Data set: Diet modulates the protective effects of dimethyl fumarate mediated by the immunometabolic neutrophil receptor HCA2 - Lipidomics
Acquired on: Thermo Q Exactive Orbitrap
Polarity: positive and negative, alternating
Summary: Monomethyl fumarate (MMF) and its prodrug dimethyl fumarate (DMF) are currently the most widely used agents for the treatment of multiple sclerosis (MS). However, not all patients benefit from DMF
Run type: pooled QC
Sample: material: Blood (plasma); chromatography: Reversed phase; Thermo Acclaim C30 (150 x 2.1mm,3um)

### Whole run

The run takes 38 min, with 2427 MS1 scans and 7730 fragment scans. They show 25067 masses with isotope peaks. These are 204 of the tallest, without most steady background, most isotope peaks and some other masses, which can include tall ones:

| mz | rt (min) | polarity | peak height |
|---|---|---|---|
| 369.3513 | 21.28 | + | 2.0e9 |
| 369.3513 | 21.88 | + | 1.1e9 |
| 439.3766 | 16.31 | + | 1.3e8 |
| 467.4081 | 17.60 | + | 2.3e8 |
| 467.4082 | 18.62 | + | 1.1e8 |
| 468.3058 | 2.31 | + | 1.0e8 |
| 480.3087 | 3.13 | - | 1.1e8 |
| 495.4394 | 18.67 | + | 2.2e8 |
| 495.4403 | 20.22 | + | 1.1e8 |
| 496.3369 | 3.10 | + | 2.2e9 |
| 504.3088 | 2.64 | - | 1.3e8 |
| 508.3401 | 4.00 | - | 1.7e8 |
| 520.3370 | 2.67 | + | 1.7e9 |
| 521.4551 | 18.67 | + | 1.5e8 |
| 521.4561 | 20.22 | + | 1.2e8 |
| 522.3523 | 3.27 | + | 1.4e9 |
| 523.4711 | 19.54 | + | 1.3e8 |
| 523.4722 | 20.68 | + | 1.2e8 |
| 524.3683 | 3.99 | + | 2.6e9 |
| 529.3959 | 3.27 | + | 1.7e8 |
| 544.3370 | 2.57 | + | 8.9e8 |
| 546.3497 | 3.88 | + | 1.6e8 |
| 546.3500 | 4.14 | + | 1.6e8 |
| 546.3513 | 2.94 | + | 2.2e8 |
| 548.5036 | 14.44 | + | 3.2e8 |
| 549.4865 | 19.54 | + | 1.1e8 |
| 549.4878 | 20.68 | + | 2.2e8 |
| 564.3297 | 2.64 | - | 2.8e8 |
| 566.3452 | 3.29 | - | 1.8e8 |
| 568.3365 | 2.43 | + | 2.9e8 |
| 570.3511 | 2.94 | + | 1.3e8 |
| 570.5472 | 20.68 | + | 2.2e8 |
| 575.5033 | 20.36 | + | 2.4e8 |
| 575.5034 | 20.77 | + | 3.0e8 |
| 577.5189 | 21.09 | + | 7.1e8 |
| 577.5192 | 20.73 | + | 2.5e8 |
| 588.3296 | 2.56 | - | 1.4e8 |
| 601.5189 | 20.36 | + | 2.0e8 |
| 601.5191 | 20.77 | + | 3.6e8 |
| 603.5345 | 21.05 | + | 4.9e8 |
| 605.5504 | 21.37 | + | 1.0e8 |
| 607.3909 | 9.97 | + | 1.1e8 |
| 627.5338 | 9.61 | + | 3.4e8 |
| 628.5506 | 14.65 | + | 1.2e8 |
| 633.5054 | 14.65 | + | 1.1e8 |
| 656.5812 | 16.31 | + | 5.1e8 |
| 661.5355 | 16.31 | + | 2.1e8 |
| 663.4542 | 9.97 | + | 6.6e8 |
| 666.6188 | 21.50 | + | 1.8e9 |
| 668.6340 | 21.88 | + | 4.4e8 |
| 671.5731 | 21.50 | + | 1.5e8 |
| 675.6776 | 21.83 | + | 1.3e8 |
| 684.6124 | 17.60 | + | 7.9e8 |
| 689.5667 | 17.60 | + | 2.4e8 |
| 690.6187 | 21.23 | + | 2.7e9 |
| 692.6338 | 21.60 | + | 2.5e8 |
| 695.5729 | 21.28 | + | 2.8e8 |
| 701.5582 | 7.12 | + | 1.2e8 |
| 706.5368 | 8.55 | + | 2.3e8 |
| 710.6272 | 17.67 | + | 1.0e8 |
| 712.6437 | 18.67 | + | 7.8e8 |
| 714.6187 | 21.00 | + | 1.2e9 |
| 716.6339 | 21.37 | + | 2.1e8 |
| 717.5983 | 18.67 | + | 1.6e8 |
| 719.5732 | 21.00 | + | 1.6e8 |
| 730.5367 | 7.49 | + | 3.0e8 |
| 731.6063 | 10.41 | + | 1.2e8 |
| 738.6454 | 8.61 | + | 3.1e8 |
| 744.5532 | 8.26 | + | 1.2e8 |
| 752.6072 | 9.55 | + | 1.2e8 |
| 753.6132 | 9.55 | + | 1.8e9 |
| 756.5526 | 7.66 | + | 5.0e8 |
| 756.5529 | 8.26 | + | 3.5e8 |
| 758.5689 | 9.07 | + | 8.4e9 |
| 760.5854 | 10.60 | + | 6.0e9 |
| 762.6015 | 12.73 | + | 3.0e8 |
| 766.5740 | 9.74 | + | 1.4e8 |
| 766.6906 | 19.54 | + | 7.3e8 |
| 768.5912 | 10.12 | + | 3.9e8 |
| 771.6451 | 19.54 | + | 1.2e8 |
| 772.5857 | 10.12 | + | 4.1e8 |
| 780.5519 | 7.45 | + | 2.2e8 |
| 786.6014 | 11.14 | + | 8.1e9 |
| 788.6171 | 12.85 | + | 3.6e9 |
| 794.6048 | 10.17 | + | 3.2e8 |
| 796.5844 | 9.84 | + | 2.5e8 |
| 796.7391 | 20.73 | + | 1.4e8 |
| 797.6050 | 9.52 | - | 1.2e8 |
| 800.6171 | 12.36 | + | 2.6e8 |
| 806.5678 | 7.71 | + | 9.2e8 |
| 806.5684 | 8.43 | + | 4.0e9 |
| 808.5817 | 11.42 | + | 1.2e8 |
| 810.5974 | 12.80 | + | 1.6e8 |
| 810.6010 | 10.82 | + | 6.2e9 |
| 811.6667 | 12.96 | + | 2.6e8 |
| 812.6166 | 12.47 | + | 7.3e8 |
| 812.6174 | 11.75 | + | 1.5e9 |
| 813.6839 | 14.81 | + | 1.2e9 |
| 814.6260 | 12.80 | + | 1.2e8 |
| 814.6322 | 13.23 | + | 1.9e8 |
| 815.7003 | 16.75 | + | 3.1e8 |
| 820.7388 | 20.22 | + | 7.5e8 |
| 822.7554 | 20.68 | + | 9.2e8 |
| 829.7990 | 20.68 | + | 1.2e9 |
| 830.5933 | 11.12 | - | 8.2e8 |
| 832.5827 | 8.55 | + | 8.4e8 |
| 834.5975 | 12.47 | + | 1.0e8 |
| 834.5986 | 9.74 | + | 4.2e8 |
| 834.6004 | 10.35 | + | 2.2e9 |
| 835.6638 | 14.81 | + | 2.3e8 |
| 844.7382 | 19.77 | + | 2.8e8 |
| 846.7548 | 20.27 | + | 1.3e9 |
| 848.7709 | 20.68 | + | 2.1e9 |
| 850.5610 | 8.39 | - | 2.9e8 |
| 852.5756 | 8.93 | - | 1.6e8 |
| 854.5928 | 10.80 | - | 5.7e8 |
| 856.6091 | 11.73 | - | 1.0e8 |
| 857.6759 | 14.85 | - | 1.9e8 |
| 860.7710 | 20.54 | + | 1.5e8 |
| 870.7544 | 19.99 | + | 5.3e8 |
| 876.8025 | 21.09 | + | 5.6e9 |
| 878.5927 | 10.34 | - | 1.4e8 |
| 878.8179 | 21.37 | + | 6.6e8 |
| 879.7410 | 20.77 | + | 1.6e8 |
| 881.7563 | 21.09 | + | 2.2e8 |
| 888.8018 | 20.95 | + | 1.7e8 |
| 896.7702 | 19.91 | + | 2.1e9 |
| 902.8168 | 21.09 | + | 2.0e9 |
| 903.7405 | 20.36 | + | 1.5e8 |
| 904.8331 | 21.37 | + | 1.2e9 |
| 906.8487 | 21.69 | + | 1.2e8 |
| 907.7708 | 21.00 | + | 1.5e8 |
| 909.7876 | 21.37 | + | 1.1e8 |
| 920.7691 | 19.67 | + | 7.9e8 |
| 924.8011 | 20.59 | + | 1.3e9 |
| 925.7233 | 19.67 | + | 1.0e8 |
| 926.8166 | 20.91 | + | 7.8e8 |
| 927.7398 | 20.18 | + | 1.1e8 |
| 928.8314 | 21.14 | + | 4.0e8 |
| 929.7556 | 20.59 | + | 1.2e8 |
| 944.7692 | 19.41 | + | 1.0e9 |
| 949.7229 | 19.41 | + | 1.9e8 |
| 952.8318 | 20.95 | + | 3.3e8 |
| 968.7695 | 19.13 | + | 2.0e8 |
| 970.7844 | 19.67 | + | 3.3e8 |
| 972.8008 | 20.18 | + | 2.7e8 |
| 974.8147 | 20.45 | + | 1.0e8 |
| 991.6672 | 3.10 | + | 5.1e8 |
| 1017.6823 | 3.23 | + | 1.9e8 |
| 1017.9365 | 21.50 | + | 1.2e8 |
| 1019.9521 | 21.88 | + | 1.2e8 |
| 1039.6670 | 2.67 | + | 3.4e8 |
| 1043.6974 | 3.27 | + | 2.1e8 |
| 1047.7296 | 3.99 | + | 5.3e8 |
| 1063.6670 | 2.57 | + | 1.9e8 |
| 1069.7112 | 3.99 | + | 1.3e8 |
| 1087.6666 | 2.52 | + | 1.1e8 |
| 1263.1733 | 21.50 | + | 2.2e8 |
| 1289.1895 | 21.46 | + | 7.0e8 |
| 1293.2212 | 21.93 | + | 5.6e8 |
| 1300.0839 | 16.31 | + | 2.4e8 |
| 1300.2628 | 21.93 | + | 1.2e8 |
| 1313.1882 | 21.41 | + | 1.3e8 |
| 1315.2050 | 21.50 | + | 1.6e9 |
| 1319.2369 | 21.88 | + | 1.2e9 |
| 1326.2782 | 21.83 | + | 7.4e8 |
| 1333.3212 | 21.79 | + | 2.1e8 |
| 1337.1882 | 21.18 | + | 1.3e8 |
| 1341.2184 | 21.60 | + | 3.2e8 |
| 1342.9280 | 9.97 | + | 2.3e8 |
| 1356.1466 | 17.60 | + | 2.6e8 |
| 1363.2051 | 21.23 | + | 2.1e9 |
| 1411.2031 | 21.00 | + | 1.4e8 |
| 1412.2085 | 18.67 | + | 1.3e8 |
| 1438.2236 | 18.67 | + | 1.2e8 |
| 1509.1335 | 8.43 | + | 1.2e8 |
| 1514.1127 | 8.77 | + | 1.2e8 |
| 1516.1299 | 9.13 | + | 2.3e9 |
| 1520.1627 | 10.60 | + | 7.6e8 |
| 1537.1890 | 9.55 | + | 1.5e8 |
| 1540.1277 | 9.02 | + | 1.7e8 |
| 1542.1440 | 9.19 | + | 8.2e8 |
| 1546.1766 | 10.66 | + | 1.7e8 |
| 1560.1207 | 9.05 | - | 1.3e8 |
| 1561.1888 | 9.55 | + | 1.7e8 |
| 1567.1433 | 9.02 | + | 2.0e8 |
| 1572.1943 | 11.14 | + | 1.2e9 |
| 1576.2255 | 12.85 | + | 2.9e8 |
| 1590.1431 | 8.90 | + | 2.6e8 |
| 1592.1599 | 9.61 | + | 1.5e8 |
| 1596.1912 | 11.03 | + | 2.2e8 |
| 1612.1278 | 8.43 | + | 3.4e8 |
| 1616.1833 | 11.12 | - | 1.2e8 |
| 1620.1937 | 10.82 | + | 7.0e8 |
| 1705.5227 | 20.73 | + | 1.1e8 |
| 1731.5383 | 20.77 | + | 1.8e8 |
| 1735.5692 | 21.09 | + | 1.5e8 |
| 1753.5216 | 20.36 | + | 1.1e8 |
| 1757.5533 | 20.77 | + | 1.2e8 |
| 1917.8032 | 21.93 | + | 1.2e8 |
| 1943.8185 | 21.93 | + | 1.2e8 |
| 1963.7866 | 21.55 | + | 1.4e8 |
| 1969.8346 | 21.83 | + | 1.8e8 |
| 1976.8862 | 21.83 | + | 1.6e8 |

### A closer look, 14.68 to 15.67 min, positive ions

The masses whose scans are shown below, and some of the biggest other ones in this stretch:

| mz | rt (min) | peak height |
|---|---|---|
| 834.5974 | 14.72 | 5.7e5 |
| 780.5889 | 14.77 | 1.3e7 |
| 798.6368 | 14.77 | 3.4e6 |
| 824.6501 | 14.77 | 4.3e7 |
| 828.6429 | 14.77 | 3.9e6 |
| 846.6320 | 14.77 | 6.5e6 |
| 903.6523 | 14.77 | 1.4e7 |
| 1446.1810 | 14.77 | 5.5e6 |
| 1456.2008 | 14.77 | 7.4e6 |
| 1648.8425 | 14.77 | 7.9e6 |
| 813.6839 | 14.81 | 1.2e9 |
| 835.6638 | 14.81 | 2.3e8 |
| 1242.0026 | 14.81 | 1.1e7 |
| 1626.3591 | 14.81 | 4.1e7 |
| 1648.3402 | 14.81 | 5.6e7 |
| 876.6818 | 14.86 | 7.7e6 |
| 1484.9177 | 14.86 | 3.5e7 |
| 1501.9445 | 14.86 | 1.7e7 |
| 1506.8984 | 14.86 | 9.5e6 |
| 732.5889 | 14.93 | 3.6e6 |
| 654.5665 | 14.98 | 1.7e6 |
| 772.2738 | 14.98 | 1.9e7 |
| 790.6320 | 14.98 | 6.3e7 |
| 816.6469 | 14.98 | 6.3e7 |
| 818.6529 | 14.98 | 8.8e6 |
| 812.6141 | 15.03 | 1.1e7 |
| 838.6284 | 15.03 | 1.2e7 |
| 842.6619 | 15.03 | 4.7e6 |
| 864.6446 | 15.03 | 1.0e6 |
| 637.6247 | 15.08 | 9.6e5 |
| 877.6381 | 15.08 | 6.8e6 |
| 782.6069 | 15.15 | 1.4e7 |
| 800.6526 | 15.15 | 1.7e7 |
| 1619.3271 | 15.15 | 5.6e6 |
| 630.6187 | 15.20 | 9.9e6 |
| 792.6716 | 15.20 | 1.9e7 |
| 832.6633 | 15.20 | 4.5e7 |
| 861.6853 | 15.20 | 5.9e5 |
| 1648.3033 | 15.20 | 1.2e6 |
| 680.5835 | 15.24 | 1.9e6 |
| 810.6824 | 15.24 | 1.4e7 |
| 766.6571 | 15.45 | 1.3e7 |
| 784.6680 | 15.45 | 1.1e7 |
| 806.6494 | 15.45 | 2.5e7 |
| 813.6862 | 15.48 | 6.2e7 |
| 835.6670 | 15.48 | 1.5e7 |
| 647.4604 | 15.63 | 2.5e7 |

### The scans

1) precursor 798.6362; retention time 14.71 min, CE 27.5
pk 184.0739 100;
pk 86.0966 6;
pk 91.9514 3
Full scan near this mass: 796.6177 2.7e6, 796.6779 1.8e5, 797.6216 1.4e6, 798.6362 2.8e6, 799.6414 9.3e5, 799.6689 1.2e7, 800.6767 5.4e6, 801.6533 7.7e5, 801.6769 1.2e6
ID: C46H89NO7P+; most likely C46H88NO7P as [M+H]+. No structure assigned. Likely class: Glycerophospholipids.
Annotated peaks: 86.0966: C5H12N+; 184.0739: C5H15NO4P+

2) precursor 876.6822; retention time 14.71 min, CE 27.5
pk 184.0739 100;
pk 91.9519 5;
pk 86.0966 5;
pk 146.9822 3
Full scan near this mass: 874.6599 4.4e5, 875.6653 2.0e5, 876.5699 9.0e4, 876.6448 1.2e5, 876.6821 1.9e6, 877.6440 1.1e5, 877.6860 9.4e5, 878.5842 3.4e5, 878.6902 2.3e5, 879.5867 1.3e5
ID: [M+H]+ of PC O-44:6, C52H94NO7P.
Annotated peaks: 86.0966: C5H12N+; 184.0739: C5H15NO4P+

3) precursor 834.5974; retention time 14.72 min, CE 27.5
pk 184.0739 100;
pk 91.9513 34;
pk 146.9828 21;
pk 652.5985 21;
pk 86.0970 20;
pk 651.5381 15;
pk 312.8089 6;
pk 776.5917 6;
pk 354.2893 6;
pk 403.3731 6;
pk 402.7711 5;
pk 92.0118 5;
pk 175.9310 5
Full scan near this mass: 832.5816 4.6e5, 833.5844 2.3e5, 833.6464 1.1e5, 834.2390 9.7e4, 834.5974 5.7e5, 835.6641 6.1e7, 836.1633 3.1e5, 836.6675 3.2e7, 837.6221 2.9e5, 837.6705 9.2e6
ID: C48H85NO8P+; most likely C48H84NO8P as [M+H]+. No structure assigned. Likely class: Glycerophospholipids.
Annotated peaks: 86.0970: C5H12N+; 184.0739: C5H15NO4P+; 776.5917: C46H83NO6P+ (loss of C2H2O2)

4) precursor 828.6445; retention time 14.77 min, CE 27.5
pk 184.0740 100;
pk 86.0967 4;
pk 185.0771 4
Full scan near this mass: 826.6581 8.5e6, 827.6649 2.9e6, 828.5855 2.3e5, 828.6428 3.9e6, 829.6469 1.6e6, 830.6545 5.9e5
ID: Composition C47H91NO8P+; not identified further. Likely class: Glycerophospholipids.
Annotated peaks: 86.0967: C5H12N+; 184.0740: C5H15NO4P+

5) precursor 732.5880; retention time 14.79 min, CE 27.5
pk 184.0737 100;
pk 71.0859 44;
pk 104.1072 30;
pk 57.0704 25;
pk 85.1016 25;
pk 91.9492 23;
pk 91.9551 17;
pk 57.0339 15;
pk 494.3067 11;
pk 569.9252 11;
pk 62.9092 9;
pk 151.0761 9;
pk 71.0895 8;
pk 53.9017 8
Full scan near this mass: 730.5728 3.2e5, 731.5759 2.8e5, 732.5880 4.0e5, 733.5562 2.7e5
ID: [M+H]+ of PC O-33:1, C41H82NO7P (rule-based lipid annotation).
Annotated peaks: 57.0339: C3H5O+; 57.0704: C4H9+; 71.0859: C5H11+; 85.1016: C6H13+; 104.1072: C5H14NO+; 151.0761: C9H11O2+; 184.0737: C5H15NO4P+

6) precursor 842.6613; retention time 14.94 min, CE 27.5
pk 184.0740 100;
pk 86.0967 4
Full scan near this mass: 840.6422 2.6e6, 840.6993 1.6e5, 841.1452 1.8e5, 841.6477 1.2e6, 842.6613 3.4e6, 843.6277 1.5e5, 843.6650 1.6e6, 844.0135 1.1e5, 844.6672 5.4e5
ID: PC 40:2, C48H92NO8P, [M+H]+; phosphatidylcholine by its class-specific fragments. Only the total of carbons and double bonds is known.
Annotated peaks: 184.0740: C5H15NO4P+

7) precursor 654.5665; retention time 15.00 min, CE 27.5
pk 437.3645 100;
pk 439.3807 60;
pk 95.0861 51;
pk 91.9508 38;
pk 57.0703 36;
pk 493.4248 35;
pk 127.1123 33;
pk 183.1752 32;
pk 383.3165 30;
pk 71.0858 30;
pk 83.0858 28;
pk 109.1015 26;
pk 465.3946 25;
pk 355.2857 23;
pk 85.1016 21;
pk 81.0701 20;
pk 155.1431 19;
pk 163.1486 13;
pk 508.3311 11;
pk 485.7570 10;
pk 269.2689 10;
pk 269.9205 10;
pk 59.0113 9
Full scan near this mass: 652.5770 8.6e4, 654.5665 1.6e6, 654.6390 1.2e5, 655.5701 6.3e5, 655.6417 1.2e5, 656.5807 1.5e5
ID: Level 3: TG 36:1 | C39H72O6 | [M+NH4]+. Only the total of carbons and double bonds is known.
Annotated peaks: 57.0703: C4H9+; 71.0858: C5H11+; 81.0701: C6H9+; 83.0858: C6H11+; 85.1016: C6H13+; 95.0861: C7H11+; 109.1015: C8H13+; 127.1123: C8H15O+; 155.1431: C10H19O+; 163.1486: C12H19+; 183.1752: C12H23O+; 355.2857: C21H39O4+; 383.3165: C23H43O4+; 437.3645: C27H49O4+; 439.3807: C27H51O4+; 465.3946: C29H53O4+; 493.4248: C31H57O4+

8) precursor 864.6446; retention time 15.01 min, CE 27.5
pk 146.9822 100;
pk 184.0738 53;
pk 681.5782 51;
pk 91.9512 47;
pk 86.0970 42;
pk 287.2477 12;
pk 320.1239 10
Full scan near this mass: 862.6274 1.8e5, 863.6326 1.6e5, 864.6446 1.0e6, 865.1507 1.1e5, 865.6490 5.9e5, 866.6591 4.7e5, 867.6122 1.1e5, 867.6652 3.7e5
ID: Elutes with scan 6, and the two masses fit one molecule, C48H92NO8P, as [M+H]+ there and [M+Na]+ here. [M+Na]+ of PC 40:2, C48H92NO8P. Another ion of the same compound would help confirm this.
Annotated peaks: 86.0970: C5H12N+; 146.9822: C2H5NaO4P+; 320.1239: C11H24NNaO6P+

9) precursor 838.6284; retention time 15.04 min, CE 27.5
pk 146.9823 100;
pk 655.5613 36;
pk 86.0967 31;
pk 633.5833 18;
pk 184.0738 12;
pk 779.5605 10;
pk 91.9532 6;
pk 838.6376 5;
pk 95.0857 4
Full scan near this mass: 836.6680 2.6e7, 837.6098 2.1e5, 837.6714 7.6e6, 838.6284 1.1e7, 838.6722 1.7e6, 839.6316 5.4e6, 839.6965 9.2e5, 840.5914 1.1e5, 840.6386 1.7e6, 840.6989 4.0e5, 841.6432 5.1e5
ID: Composition C46H90NNaO8P+; not identified further. Likely class: Glycerophospholipids. Another ion of the same compound would help confirm this.
Annotated peaks: 86.0967: C5H12N+; 95.0857: C7H11+; 146.9823: C2H5NaO4P+; 779.5605: C43H81NaO8P+ (loss of C3H9N); 838.6376: C46H90NNaO8P+ precursor

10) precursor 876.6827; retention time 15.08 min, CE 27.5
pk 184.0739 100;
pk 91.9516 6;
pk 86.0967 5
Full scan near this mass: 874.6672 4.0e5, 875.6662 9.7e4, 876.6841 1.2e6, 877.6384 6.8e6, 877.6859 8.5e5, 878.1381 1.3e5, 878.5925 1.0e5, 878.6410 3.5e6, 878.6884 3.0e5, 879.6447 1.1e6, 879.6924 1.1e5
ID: [M+H]+ of PC O-44:6, C52H94NO7P.
Annotated peaks: 86.0967: C5H12N+; 184.0739: C5H15NO4P+

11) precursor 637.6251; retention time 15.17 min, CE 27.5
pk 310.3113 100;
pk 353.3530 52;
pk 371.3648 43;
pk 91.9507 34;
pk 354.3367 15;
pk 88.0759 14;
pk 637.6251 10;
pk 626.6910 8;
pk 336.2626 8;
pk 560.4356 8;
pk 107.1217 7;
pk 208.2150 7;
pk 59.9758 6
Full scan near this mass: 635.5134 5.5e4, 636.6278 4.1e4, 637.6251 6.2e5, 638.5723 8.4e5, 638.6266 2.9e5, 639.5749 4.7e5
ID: C40H81N2O3+; most likely C40H80N2O3 as [M+H]+. No structure assigned. Likely class: Fatty Acyls.
Annotated peaks: 88.0759: C4H10NO+; 310.3113: C20H40NO+; 353.3530: C22H45N2O+; 354.3367: C22H44NO2+; 371.3648: C22H47N2O2+; 637.6251: C40H81N2O3+ precursor
Possible structures for C40H80N2O3 [M+H]+ (probability): CCCCCCCCCCCCCCCCCC(=O)NCCN(CCO)C(=O)CCCCCCCCCCCCCCCCC, p=0.45; CCCCCCCCCCCCCCCCCC(=O)OCCN(CCN)C(=O)CCCCCCCCCCCCCCCCC (in silico), p=0.08; other, p=0.47

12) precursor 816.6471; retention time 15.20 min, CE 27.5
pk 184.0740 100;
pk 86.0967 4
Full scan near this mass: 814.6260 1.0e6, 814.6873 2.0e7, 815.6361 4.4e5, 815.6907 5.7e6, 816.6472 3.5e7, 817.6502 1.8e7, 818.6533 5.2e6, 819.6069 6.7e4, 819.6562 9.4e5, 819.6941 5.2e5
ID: C46H91NO8P+; most likely C46H90NO8P as [M+H]+. No structure assigned. Likely class: Glycerophospholipids.
Annotated peaks: 86.0967: C5H12N+; 184.0740: C5H15NO4P+

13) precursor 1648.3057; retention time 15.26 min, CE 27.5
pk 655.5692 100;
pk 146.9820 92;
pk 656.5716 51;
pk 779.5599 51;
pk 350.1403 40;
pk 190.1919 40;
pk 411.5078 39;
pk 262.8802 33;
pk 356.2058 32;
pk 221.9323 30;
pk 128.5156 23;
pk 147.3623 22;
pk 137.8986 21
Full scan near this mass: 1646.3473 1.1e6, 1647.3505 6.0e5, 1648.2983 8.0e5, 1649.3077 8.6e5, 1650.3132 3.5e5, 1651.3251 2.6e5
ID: Best ion formula, uncertain: C96H181N2O14P2+. Another ion of the same compound would help confirm this. Some main peaks are unassigned, so the spectrum may be mixed.

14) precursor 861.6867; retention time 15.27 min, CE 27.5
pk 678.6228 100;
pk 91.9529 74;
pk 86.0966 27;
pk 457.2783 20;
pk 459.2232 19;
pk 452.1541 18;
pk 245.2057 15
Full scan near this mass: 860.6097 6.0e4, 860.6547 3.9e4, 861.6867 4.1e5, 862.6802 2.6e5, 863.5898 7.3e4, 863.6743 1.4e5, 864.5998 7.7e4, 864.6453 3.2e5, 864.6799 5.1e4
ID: A weak lead: SM 44:3;O2, C49H95N2O6P, [M+Na]+. Another ion of the same compound would help confirm this.
Annotated peaks: 86.0966: C5H12N+

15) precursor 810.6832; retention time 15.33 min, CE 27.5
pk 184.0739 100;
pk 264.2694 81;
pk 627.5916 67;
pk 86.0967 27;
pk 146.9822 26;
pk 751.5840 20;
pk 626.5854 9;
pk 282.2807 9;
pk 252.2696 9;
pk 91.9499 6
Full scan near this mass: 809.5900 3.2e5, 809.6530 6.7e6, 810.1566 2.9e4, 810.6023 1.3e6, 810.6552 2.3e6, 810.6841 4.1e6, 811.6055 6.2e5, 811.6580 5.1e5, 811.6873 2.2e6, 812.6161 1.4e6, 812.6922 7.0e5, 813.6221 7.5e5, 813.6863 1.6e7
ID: HexCer 18:1;O2/24:1, C48H91NO8, [M+H]+; hexosylceramide by its class-specific fragments.
Annotated peaks: 252.2696: C17H34N+; 264.2694: C18H34N+; 282.2807: C18H36NO+; 627.5916: C39H79O5+

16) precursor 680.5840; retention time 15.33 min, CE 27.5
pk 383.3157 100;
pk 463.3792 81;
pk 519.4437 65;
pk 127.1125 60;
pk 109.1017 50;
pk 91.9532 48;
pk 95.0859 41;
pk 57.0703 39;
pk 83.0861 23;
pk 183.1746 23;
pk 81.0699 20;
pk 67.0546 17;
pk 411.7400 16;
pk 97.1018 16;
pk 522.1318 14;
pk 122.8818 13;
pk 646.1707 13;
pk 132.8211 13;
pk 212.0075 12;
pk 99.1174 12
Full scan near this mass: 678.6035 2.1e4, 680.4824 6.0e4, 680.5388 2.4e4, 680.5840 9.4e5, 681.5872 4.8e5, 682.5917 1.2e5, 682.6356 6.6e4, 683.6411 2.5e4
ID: [M+NH4]+ of TG 38:2, C41H74O6 (rule-based lipid annotation).
Annotated peaks: 57.0703: C4H9+; 67.0546: C5H7+; 81.0699: C6H9+; 83.0861: C6H11+; 95.0859: C7H11+; 97.1018: C7H13+; 99.1174: C7H15+; 109.1017: C8H13+; 127.1125: C8H15O+; 183.1746: C12H23O+; 383.3157: C23H43O4+; 463.3792: C29H51O4+; 519.4437: C33H59O4+

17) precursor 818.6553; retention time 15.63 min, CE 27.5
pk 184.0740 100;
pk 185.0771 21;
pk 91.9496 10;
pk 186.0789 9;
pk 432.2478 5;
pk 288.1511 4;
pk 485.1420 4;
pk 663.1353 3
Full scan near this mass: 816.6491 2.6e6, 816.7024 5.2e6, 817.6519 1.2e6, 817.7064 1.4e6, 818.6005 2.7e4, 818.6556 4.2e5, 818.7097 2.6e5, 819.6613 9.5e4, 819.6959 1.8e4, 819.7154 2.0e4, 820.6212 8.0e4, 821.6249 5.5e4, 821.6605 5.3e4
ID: Likely the lipid PC 38:1 (C46H90NO8P, [M+H]+). What was isolated is the M+2 isotope of that ion.

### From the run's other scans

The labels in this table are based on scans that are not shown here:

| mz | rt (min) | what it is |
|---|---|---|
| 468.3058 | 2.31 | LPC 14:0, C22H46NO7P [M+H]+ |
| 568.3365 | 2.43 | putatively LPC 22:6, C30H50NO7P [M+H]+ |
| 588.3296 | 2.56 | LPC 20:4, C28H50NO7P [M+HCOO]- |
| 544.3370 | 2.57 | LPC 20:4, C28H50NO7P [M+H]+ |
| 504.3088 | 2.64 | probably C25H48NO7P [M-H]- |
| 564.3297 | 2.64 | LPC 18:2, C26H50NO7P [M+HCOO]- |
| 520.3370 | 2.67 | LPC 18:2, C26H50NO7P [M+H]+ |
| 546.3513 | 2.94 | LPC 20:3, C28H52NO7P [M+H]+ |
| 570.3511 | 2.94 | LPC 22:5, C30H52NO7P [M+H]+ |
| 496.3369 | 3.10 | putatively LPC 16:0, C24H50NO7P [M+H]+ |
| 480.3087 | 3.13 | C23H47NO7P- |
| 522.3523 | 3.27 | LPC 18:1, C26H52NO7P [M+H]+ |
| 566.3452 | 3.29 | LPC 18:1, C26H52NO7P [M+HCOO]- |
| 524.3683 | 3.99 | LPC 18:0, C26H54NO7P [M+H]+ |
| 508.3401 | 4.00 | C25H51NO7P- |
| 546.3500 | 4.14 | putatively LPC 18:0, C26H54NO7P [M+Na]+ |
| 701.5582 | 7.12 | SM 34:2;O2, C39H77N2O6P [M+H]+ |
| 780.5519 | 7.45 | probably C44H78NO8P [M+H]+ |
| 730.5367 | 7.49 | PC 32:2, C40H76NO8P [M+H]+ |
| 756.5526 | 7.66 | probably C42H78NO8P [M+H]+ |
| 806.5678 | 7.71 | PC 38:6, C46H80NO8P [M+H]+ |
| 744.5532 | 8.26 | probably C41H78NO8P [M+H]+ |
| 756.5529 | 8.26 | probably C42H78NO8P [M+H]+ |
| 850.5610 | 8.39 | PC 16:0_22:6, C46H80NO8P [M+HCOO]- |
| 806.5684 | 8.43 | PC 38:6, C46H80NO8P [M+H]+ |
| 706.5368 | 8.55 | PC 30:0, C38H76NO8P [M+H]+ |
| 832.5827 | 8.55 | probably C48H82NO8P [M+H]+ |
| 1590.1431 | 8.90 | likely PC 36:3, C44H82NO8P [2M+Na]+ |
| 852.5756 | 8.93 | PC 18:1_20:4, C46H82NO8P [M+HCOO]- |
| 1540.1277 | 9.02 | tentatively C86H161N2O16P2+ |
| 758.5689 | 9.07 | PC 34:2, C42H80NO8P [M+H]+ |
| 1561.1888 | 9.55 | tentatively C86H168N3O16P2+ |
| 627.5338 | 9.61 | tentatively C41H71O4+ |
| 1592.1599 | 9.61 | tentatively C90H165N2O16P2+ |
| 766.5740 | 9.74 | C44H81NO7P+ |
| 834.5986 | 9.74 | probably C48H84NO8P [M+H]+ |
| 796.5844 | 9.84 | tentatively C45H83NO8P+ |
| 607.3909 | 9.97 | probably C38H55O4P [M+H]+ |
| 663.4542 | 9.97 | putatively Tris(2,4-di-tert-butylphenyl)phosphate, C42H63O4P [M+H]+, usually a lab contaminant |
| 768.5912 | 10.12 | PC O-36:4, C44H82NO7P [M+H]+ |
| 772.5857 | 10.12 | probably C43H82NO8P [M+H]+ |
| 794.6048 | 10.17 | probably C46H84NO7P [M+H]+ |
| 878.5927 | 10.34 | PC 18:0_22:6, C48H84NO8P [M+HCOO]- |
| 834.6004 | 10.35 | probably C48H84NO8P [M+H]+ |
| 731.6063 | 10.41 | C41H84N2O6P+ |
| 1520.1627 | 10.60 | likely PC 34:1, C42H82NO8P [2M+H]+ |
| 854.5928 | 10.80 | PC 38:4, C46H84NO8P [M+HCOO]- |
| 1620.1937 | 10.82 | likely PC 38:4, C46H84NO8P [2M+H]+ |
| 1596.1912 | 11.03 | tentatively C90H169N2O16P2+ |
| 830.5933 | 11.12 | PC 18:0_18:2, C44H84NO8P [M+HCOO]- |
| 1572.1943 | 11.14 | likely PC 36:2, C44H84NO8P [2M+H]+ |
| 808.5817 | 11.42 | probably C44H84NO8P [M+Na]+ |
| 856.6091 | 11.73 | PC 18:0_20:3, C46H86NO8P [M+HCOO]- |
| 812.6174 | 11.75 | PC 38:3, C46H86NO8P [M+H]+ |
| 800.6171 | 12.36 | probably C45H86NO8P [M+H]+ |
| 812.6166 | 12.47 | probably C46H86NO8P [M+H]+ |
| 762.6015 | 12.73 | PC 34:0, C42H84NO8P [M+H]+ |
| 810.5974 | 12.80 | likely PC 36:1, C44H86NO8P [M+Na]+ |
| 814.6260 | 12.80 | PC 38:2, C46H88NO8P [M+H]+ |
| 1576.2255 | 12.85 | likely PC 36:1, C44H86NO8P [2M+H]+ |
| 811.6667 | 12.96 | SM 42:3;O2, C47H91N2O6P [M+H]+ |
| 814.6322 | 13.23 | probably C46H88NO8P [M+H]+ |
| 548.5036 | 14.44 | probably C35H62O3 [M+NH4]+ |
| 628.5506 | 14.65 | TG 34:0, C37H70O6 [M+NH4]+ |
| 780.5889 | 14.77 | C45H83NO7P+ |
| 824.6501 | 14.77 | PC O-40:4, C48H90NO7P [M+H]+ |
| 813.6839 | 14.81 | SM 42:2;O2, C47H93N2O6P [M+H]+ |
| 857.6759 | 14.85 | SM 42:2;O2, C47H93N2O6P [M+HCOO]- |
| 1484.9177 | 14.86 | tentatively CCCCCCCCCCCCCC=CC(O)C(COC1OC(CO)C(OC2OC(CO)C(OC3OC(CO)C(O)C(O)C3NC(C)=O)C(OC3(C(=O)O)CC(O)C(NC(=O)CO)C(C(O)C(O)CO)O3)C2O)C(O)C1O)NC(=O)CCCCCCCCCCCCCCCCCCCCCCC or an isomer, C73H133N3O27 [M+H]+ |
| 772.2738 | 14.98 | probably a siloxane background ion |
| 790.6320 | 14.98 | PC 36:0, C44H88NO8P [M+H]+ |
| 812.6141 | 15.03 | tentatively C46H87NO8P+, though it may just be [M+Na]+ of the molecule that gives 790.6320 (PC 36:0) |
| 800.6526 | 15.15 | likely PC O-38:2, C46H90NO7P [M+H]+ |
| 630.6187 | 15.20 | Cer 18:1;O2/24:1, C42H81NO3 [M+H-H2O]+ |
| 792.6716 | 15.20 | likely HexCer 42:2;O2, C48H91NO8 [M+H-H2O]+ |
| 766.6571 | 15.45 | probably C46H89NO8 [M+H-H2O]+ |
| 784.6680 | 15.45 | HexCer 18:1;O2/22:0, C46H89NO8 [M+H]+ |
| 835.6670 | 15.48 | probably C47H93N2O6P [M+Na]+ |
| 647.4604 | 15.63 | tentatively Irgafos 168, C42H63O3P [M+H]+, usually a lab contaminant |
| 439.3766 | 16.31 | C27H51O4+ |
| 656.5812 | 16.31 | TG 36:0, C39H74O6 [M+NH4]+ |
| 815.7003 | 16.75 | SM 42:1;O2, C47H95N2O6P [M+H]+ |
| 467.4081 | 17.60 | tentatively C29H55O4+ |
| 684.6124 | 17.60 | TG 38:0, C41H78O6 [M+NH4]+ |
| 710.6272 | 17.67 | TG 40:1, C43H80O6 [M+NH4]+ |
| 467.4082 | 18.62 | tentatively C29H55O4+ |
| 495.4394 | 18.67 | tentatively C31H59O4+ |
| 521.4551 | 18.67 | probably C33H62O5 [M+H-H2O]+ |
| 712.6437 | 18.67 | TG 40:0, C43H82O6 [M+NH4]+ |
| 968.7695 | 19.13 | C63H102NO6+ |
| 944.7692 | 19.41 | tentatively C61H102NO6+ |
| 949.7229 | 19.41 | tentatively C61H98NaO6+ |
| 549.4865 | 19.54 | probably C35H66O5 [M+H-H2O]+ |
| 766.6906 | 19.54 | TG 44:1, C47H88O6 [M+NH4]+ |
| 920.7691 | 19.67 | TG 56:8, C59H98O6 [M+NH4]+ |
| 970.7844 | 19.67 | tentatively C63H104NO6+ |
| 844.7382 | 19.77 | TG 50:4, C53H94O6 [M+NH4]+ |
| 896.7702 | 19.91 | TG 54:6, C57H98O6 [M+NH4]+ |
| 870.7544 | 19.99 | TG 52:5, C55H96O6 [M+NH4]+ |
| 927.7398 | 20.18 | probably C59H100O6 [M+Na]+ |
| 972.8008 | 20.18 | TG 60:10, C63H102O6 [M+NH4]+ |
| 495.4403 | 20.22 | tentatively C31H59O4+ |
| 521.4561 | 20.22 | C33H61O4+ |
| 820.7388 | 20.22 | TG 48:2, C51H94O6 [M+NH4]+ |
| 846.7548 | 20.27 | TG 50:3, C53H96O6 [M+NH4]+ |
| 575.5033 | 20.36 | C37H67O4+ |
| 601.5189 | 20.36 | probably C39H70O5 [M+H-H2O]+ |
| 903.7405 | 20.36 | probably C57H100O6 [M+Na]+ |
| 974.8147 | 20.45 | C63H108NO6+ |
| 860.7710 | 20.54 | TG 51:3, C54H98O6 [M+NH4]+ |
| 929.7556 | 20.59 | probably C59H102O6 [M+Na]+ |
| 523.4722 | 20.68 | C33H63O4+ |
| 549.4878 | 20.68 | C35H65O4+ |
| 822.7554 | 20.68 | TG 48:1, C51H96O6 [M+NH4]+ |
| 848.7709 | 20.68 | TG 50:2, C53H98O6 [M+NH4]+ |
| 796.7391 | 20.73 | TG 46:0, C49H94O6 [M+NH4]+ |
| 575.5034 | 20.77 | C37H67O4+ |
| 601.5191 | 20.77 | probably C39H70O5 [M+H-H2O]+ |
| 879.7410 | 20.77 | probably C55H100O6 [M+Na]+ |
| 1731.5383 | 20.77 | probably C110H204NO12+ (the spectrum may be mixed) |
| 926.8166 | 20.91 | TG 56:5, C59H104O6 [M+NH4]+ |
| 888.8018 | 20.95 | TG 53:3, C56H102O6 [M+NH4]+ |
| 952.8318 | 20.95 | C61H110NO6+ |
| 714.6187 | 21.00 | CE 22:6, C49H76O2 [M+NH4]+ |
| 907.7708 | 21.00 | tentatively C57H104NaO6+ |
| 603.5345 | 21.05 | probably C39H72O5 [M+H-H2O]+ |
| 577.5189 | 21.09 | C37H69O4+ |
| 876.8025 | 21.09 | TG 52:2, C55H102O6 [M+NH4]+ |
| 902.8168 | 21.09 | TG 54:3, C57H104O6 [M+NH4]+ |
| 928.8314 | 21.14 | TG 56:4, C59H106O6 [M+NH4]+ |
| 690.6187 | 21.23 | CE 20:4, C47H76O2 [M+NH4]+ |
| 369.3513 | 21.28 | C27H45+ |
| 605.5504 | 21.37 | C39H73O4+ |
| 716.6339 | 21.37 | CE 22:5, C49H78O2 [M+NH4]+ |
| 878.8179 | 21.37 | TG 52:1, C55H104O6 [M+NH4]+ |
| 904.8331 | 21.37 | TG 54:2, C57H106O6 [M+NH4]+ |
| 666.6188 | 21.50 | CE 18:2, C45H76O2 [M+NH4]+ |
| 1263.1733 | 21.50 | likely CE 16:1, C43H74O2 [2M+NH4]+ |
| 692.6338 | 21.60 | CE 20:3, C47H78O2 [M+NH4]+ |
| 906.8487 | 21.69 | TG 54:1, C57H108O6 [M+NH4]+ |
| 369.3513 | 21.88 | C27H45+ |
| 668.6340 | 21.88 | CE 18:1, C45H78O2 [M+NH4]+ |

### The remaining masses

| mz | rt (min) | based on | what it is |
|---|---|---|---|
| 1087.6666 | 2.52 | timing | probably [2M+H]+ of the molecule that gives 544.3370 (LPC 20:4) |
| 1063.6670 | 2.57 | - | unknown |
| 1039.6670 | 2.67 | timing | probably [2M+H]+ of the molecule that gives 520.3370 (LPC 18:2) |
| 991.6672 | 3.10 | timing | probably [2M+H]+ of the molecule that gives 496.3369 (putatively LPC 16:0) |
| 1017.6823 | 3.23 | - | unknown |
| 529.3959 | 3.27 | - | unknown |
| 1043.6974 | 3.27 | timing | probably [2M+H]+ of the molecule that gives 522.3523 (LPC 18:1) |
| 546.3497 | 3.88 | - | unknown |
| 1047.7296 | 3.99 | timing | probably [2M+H]+ of the molecule that gives 524.3683 (LPC 18:0) |
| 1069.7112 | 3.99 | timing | probably [2M+Na]+ of the molecule that gives 524.3683 (LPC 18:0) |
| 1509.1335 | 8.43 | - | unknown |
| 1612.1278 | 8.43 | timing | probably [2M+H]+ of the molecule that gives 806.5684 (PC 38:6) |
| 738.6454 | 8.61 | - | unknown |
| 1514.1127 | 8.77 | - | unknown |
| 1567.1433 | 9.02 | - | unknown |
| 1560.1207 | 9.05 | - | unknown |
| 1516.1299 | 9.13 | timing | probably [2M+H]+ of the molecule that gives 758.5689 (PC 34:2) |
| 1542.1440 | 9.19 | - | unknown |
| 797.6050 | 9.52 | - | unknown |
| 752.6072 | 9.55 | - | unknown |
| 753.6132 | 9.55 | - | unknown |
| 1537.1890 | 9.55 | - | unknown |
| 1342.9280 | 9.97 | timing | probably [2M+NH4]+ of the molecule that gives 663.4542 (putatively Tris(2,4-di-tert-butylphenyl)phosphate), usually a lab contaminant |
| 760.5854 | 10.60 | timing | probably [M+H]+ of the molecule that gives 1520.1627 (likely PC 34:1) |
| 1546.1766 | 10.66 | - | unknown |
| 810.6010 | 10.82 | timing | probably [M+H]+ of the molecule that gives 1620.1937 (likely PC 38:4) |
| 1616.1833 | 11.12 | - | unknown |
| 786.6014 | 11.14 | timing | probably [M+H]+ of the molecule that gives 1572.1943 (likely PC 36:2) |
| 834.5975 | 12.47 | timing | probably [M+Na]+ of the molecule that gives 812.6166 (C46H86NO8P) |
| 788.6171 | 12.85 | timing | probably [M+H]+ of the molecule that gives 810.5974 (likely PC 36:1) |
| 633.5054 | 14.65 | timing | probably [M+Na]+ of the molecule that gives 628.5506 (TG 34:0) |
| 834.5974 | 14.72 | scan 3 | probably C48H84NO8P [M+H]+ |
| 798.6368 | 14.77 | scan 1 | probably C46H88NO7P [M+H]+ |
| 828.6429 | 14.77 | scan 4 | C47H91NO8P+ |
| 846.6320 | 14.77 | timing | probably [M+Na]+ of the molecule that gives 824.6501 (PC O-40:4) |
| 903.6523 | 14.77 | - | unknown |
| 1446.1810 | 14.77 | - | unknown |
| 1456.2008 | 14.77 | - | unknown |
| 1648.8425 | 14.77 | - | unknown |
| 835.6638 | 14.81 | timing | probably [M+Na]+ of the molecule that gives 813.6839 (SM 42:2;O2) |
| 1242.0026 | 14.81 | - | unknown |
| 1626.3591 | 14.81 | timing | probably [2M+H]+ of the molecule that gives 813.6839 (SM 42:2;O2) |
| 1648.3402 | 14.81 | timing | probably [2M+Na]+ of the molecule that gives 813.6839 (SM 42:2;O2) |
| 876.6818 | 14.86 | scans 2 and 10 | PC O-44:6, C52H94NO7P [M+H]+ |
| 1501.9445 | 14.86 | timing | probably [M+NH4]+ of the molecule that gives 1484.9177 (C73H133N3O27) |
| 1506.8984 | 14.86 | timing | probably [M+Na]+ of the molecule that gives 1484.9177 (C73H133N3O27) |
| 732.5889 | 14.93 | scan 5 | PC O-33:1, C41H82NO7P [M+H]+ |
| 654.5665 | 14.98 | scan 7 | TG 36:1, C39H72O6 [M+NH4]+ |
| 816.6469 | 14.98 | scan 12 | probably C46H90NO8P [M+H]+ |
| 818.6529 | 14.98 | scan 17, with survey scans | probably an isotope peak of 816.6469 |
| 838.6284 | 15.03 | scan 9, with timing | probably [M+Na]+ of the molecule that gives 816.6469 (C46H90NO8P) |
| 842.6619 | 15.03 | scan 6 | PC 40:2, C48H92NO8P [M+H]+ |
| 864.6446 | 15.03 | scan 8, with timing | probably [M+Na]+ of the molecule that gives 842.6619 (PC 40:2) |
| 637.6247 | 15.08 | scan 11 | probably C40H80N2O3 [M+H]+ |
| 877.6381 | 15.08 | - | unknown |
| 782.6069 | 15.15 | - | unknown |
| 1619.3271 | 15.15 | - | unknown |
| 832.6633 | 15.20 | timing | probably [M+Na]+ of the molecule that gives 810.6824 (HexCer 18:1;O2/24:1) |
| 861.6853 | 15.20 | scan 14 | tentatively SM 44:3;O2, C49H95N2O6P [M+Na]+ |
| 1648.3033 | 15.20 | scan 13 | tentatively C96H181N2O14P2+ (the spectrum may be mixed) |
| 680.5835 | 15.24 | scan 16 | TG 38:2, C41H74O6 [M+NH4]+ |
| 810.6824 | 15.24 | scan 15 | HexCer 18:1;O2/24:1, C48H91NO8 [M+H]+ |
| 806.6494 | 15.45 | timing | probably [M+Na]+ of the molecule that gives 784.6680 (HexCer 18:1;O2/22:0) |
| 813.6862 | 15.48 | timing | probably [M+H]+ of the molecule that gives 835.6670 (C47H93N2O6P) |
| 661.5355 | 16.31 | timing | probably [M+Na]+ of the molecule that gives 656.5812 (TG 36:0) |
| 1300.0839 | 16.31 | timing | probably [2M+Na]+ of the molecule that gives 656.5812 (TG 36:0) |
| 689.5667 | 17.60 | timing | probably [M+Na]+ of the molecule that gives 684.6124 (TG 38:0) |
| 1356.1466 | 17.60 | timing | probably [2M+Na]+ of the molecule that gives 684.6124 (TG 38:0) |
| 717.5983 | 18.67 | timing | probably [M+Na]+ of the molecule that gives 712.6437 (TG 40:0) |
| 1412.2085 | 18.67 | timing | probably [2M+Na]+ of the molecule that gives 712.6437 (TG 40:0) |
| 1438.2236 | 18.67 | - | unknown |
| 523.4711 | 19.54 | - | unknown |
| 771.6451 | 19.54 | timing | probably [M+Na]+ of the molecule that gives 766.6906 (TG 44:1) |
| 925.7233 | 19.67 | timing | probably [M+Na]+ of the molecule that gives 920.7691 (TG 56:8) |
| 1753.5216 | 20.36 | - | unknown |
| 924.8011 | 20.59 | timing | probably [M+NH4]+ of the molecule that gives 929.7556 (C59H102O6) |
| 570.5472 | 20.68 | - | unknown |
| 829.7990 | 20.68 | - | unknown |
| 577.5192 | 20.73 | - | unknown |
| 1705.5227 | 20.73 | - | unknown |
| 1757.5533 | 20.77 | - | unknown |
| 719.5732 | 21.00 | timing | probably [M+Na]+ of the molecule that gives 714.6187 (CE 22:6) |
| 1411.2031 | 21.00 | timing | probably [2M+NH4]+ of the molecule that gives 714.6187 (CE 22:6) |
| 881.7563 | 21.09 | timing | probably [M+Na]+ of the molecule that gives 876.8025 (TG 52:2) |
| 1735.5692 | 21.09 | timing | probably [2M+NH4]+ of the molecule that gives 876.8025 (TG 52:2) |
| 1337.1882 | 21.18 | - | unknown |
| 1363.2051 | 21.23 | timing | probably [2M+NH4]+ of the molecule that gives 690.6187 (CE 20:4) |
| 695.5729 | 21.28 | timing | probably [M+Na]+ of the molecule that gives 690.6187 (CE 20:4) |
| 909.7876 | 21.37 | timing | probably [M+Na]+ of the molecule that gives 904.8331 (TG 54:2) |
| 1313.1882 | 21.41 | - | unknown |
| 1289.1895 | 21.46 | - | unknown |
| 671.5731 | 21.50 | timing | probably [M+Na]+ of the molecule that gives 666.6188 (CE 18:2) |
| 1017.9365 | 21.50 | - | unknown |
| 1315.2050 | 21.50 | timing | probably [2M+NH4]+ of the molecule that gives 666.6188 (CE 18:2) |
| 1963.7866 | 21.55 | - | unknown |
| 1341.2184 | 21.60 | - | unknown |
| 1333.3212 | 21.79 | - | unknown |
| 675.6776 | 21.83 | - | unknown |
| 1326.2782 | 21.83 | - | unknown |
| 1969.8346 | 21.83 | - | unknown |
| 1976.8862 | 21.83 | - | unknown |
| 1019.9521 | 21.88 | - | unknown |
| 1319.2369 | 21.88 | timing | probably [2M+NH4]+ of the molecule that gives 668.6340 (CE 18:1) |
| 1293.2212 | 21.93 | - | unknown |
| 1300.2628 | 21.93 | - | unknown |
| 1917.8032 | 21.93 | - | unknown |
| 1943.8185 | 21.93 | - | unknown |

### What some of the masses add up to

- At 2.57 min, 2 masses probably come from one molecule, LPC 20:4 (C28H50NO7P): 544.3370 [M+H]+ and 1087.6666 [2M+H]+.
- At 2.67 min, 2 masses probably come from one molecule, LPC 18:2 (C26H50NO7P): 520.3370 [M+H]+ and 1039.6670 [2M+H]+.
- At 3.10 min, 2 masses probably come from one molecule, putatively LPC 16:0 (C24H50NO7P): 496.3369 [M+H]+ and 991.6672 [2M+H]+.
- At 3.27 min, 2 masses probably come from one molecule, LPC 18:1 (C26H52NO7P): 522.3523 [M+H]+ and 1043.6974 [2M+H]+.
- At 3.99 min, 3 masses probably come from one molecule, LPC 18:0 (C26H54NO7P): 524.3683 [M+H]+, 1047.7296 [2M+H]+ and 1069.7112 [2M+Na]+.
- At 8.43 min, 2 masses probably come from one molecule, PC 38:6 (C46H80NO8P): 806.5684 [M+H]+ and 1612.1278 [2M+H]+.
- At 9.07 min, 2 masses probably come from one molecule, PC 34:2 (C42H80NO8P): 758.5689 [M+H]+ and 1516.1299 [2M+H]+.
- At 9.97 min, 2 masses probably come from one molecule, putatively Tris(2,4-di-tert-butylphenyl)phosphate (C42H63O4P), usually a lab contaminant: 663.4542 [M+H]+ and 1342.9280 [2M+NH4]+.
- At 10.60 min, 2 masses probably come from one molecule, likely PC 34:1 (C42H82NO8P): 1520.1627 [2M+H]+ and 760.5854 [M+H]+.
- At 10.82 min, 2 masses probably come from one molecule, likely PC 38:4 (C46H84NO8P): 1620.1937 [2M+H]+ and 810.6010 [M+H]+.
- At 11.14 min, 2 masses probably come from one molecule, likely PC 36:2 (C44H84NO8P): 1572.1943 [2M+H]+ and 786.6014 [M+H]+.
- At 12.47 min, 2 masses probably come from one molecule, C46H86NO8P: 812.6166 [M+H]+ and 834.5975 [M+Na]+.
- At 12.80 min, 2 masses probably come from one molecule, likely PC 36:1 (C44H86NO8P): 810.5974 [M+Na]+ and 788.6171 [M+H]+.
- At 14.65 min, 2 masses probably come from one molecule, TG 34:0 (C37H70O6): 628.5506 [M+NH4]+ and 633.5054 [M+Na]+.
- At 14.77 min, 2 masses probably come from one molecule, PC O-40:4 (C48H90NO7P): 824.6501 [M+H]+ and 846.6320 [M+Na]+.
- At 14.81 min, 4 masses probably come from one molecule, SM 42:2;O2 (C47H93N2O6P): 813.6839 [M+H]+, 835.6638 [M+Na]+, 1626.3591 [2M+H]+ and 1648.3402 [2M+Na]+.
- At 14.86 min, 3 masses probably come from one molecule, tentatively CCCCCCCCCCCCCC=CC(O)C(COC1OC(CO)C(OC2OC(CO)C(OC3OC(CO)C(O)C(O)C3NC(C)=O)C(OC3(C(=O)O)CC(O)C(NC(=O)CO)C(C(O)C(O)CO)O3)C2O)C(O)C1O)NC(=O)CCCCCCCCCCCCCCCCCCCCCCC or an isomer (C73H133N3O27): 1484.9177 [M+H]+, 1506.8984 [M+Na]+ and 1501.9445 [M+NH4]+.
- At 14.98 min, 2 masses probably come from one molecule, C46H90NO8P: 816.6469 [M+H]+ and 838.6284 [M+Na]+.
- At 15.03 min, 2 masses probably come from one molecule, PC 40:2 (C48H92NO8P): 842.6619 [M+H]+ and 864.6446 [M+Na]+.
- At 15.24 min, 2 masses probably come from one molecule, HexCer 18:1;O2/24:1 (C48H91NO8): 810.6824 [M+H]+ and 832.6633 [M+Na]+.
- At 15.45 min, 2 masses probably come from one molecule, HexCer 18:1;O2/22:0 (C46H89NO8): 784.6680 [M+H]+ and 806.6494 [M+Na]+.
- At 15.48 min, 2 masses probably come from one molecule, C47H93N2O6P: 835.6670 [M+Na]+ and 813.6862 [M+H]+.
- At 16.31 min, 3 masses probably come from one molecule, TG 36:0 (C39H74O6): 656.5812 [M+NH4]+, 661.5355 [M+Na]+ and 1300.0839 [2M+Na]+.
- At 17.60 min, 3 masses probably come from one molecule, TG 38:0 (C41H78O6): 684.6124 [M+NH4]+, 689.5667 [M+Na]+ and 1356.1466 [2M+Na]+.
- At 18.67 min, 3 masses probably come from one molecule, TG 40:0 (C43H82O6): 712.6437 [M+NH4]+, 717.5983 [M+Na]+ and 1412.2085 [2M+Na]+.
- At 19.54 min, 2 masses probably come from one molecule, TG 44:1 (C47H88O6): 766.6906 [M+NH4]+ and 771.6451 [M+Na]+.
- At 19.67 min, 2 masses probably come from one molecule, TG 56:8 (C59H98O6): 920.7691 [M+NH4]+ and 925.7233 [M+Na]+.
- At 20.59 min, 2 masses probably come from one molecule, C59H102O6: 929.7556 [M+Na]+ and 924.8011 [M+NH4]+.
- At 21.00 min, 3 masses probably come from one molecule, CE 22:6 (C49H76O2): 714.6187 [M+NH4]+, 719.5732 [M+Na]+ and 1411.2031 [2M+NH4]+.
- At 21.09 min, 3 masses probably come from one molecule, TG 52:2 (C55H102O6): 876.8025 [M+NH4]+, 881.7563 [M+Na]+ and 1735.5692 [2M+NH4]+.
- At 21.23 min, 3 masses probably come from one molecule, CE 20:4 (C47H76O2): 690.6187 [M+NH4]+, 695.5729 [M+Na]+ and 1363.2051 [2M+NH4]+.
- At 21.37 min, 2 masses probably come from one molecule, TG 54:2 (C57H106O6): 904.8331 [M+NH4]+ and 909.7876 [M+Na]+.
- At 21.50 min, 3 masses probably come from one molecule, CE 18:2 (C45H76O2): 666.6188 [M+NH4]+, 671.5731 [M+Na]+ and 1315.2050 [2M+NH4]+.
- At 21.88 min, 2 masses probably come from one molecule, CE 18:1 (C45H78O2): 668.6340 [M+NH4]+ and 1319.2369 [2M+NH4]+.